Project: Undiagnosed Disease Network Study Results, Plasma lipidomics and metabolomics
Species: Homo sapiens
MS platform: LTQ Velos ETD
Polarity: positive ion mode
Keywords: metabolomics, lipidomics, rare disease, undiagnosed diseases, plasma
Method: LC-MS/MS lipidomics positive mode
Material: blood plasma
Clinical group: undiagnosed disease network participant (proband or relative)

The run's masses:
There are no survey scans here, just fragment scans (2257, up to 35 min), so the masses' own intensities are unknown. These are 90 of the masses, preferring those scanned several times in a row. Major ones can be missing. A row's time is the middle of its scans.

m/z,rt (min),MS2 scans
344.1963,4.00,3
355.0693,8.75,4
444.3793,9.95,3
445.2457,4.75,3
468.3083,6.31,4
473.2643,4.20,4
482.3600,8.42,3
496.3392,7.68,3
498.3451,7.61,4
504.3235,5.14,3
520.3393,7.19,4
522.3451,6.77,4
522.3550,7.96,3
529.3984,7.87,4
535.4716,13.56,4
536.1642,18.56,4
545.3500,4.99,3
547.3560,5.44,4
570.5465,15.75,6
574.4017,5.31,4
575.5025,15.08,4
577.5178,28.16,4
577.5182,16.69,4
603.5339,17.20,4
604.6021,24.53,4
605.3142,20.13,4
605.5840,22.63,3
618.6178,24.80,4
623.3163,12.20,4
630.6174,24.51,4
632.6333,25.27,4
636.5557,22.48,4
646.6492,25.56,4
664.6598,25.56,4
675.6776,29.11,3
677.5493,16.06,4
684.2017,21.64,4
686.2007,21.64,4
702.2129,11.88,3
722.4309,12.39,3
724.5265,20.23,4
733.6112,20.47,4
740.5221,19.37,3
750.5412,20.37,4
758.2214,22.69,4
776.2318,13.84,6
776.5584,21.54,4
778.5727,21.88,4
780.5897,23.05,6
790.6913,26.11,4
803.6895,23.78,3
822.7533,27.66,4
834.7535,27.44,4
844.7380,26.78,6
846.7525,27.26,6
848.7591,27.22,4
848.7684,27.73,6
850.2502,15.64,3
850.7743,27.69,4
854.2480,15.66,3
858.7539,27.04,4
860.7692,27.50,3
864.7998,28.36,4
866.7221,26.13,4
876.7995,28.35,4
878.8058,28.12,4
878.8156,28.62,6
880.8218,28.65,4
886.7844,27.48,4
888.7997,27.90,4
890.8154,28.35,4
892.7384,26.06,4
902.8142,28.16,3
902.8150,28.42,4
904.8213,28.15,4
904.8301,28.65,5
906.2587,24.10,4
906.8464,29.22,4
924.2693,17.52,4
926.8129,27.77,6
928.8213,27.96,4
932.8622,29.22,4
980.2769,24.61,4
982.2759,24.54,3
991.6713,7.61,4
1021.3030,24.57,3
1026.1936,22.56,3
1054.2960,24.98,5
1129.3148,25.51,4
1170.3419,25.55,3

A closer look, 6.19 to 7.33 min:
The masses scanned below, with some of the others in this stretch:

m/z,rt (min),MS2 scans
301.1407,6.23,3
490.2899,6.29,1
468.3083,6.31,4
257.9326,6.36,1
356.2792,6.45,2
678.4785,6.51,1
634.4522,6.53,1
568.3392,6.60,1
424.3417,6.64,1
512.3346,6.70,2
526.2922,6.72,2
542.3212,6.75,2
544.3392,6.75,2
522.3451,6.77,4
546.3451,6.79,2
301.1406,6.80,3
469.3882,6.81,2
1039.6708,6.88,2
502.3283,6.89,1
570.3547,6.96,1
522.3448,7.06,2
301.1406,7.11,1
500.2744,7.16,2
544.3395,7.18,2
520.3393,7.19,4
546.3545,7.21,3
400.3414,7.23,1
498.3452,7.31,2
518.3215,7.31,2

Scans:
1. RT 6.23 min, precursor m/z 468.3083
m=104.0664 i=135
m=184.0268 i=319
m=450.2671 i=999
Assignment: Best ion formula, uncertain: C22H47NO7P+. A better scan would help confirm this. Some main peaks are unassigned, so the spectrum may be mixed.

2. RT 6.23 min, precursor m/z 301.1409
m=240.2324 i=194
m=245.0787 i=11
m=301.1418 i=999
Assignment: Ion formula C16H22NaO4+; adduct and structure open. This ion alone may not settle the call.

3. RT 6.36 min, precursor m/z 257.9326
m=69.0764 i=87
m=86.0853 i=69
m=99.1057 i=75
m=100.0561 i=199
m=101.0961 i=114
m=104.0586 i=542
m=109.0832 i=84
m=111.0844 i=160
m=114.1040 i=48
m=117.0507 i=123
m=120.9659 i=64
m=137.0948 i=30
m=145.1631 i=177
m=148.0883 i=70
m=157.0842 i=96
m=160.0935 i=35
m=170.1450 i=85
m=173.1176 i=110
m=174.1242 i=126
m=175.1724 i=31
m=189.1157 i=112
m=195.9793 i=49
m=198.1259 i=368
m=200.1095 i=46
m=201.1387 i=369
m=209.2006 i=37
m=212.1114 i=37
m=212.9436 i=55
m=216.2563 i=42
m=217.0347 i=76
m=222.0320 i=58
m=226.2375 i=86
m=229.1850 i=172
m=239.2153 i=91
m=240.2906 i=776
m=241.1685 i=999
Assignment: No confident formula. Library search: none.

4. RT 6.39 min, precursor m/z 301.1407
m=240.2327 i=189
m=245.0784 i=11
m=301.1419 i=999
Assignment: Ion formula C16H22NaO4+; adduct and structure open. This ion alone may not settle the call.

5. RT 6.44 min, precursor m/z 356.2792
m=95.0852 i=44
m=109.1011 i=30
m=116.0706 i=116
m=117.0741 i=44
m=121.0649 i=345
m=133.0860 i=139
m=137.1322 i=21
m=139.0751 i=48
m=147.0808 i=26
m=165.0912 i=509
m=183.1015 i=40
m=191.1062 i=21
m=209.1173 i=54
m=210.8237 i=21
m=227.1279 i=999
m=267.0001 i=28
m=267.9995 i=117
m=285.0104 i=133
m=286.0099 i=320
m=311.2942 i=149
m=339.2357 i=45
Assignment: Tentatively CC(C)(C)CC(C)(C)c1ccc(OCCOCCOCCO)cc1 (C20H34O4, [M+NH4]+). Confidence 0.69.
Peak assignments: 95.0852 = C7H11+; 121.0649 = C8H9O+; 139.0751 = C8H11O2+; 165.0912 = C10H13O2+; 227.1279 = C12H19O4+
Possible structures for C20H34O4 [M+NH4]+ (probability): CC(C)(C)CC(C)(C)c1ccc(OCCOCCOCCO)cc1, p=0.69; CCCCCC(C)(C)c1ccc(OCCOCCOCCO)cc1, p=0.03; other, p=0.28

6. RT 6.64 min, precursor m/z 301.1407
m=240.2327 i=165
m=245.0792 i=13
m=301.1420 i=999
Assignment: Best ion formula, uncertain: C16H22NaO4+. A better scan would help confirm this.

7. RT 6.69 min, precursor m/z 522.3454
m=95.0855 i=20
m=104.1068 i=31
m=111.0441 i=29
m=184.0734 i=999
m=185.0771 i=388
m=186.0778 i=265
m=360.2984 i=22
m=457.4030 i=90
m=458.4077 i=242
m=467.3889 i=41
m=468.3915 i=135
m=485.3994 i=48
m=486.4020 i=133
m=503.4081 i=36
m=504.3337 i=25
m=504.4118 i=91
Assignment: Best ion formula, uncertain: C26H51NO7P+. What was isolated is the M+2 isotope of that ion.

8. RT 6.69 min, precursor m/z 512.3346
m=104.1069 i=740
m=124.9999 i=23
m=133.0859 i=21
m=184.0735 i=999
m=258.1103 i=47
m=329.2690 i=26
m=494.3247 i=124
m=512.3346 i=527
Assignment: A weak lead: LPC 16:0;O, C24H50NO8P, [M+H]+. Confidence 0.99.
Peak assignments: 104.1069 = C5H14NO+; 184.0735 = C5H15NO4P+; 258.1103 = C8H21NO6P+; 494.3247 = C24H49NO7P+ loss of H2O; 512.3346 = C24H51NO8P+ precursor

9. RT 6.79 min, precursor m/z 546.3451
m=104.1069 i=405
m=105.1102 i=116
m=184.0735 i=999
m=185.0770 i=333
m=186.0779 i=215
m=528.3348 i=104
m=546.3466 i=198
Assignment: Precursor loses H2O to 528.3348. Small ions: 104.1069 C5H14NO+. Often a marker: 104.1069 (choline); isomers are possible. No confident formula. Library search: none.

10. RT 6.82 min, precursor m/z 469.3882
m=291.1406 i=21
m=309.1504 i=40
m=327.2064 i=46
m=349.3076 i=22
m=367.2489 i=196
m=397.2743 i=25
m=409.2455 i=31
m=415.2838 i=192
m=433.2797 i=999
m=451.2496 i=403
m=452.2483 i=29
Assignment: Best ion formula, uncertain: C28H53O5+. A better scan would help confirm this. Some main peaks are unassigned, so the spectrum may be mixed.

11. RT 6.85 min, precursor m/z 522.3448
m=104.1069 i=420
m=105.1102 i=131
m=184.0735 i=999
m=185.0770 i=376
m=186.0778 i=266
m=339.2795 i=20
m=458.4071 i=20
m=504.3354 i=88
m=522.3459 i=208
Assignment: A weak lead: LPC 18:2, C26H50NO7P, [M+H]+. What was isolated is the M+2 isotope of that ion. Confidence 0.57.

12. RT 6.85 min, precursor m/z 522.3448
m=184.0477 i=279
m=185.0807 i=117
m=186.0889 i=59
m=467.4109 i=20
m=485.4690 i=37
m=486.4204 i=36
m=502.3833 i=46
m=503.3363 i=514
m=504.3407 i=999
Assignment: Best ion formula, uncertain: C26H51NO7P+. What was isolated is the M+2 isotope of that ion.

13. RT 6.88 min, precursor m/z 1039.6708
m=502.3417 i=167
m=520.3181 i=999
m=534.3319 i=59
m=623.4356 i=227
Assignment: Best ion formula, uncertain: C52H101N2O14P2+. A better scan would help confirm this. Some main peaks are unassigned, so the spectrum may be mixed.

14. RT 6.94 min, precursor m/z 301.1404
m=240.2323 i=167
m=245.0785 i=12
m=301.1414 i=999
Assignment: Best ion formula, uncertain: C16H22NaO4+. A better scan would help confirm this.

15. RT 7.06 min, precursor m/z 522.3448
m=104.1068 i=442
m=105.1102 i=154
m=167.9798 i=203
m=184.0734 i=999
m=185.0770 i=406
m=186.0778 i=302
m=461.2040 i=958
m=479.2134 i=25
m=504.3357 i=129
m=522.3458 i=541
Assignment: Best ion formula, uncertain: C26H51NO7P+. What was isolated is the M+2 isotope of that ion.

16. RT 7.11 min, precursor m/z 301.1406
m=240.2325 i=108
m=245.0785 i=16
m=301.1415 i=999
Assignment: Ion formula C16H22NaO4+; adduct and structure open. This ion alone may not settle the call.

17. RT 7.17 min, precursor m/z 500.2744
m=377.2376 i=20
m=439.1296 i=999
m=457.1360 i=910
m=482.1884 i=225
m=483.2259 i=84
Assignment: Ion formula C23H44NNaO7P+; adduct and structure open. A better scan would help confirm this. Some main peaks are unassigned, so the spectrum may be mixed.

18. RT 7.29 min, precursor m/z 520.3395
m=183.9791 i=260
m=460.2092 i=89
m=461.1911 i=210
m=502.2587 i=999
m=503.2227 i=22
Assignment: Ion formula C26H51NO7P+; adduct and structure open. A better scan would help confirm this. Some main peaks are unassigned, so the spectrum may be mixed.

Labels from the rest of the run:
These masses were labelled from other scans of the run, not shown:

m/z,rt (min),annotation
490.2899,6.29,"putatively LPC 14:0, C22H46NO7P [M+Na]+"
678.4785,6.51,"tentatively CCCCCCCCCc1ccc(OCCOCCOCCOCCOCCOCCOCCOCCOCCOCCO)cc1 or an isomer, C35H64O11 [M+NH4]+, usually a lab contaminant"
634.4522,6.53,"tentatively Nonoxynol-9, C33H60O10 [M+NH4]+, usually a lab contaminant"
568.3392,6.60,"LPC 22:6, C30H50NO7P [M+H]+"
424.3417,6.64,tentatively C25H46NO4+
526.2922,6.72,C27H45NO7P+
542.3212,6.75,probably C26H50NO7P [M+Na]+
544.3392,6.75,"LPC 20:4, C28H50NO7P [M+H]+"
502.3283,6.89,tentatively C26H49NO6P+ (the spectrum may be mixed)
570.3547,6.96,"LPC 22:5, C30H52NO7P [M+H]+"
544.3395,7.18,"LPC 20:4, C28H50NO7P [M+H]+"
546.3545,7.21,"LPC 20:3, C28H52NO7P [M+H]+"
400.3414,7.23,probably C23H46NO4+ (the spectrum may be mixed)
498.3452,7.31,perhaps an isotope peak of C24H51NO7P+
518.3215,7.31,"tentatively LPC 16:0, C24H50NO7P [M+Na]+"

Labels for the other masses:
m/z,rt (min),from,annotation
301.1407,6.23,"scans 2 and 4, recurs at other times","probably C16H22NaO4+ (perhaps background, or a peak's tail)"
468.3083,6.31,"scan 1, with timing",probably [M+H]+ of the molecule that gives 490.2899 (putatively LPC 14:0)
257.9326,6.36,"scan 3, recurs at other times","no label (perhaps background, or a peak's tail)"
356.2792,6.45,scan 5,"tentatively CC(C)(C)CC(C)(C)c1ccc(OCCOCCOCCO)cc1, C20H34O4 [M+NH4]+, usually a lab contaminant"
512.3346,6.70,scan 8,"tentatively LPC 16:0;O, C24H50NO8P [M+H]+"
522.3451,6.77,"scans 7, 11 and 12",perhaps an isotope peak of C26H51NO7P+
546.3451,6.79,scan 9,no label
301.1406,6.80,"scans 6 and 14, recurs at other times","tentatively C16H22NaO4+ (perhaps background, or a peak's tail)"
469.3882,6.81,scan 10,tentatively C28H53O5+ (the spectrum may be mixed)
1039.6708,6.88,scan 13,tentatively C52H101N2O14P2+ (the spectrum may be mixed)
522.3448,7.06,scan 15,perhaps an isotope peak of C26H51NO7P+
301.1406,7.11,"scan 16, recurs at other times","probably C16H22NaO4+ (perhaps background, or a peak's tail)"
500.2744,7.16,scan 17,probably C23H44NNaO7P+ (the spectrum may be mixed)
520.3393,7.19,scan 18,probably C26H51NO7P+ (the spectrum may be mixed)

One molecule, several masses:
- At 6.29 min, 2 masses probably come from one molecule, putatively LPC 14:0 (C22H46NO7P): 490.2899 [M+Na]+ and 468.3083 [M+H]+.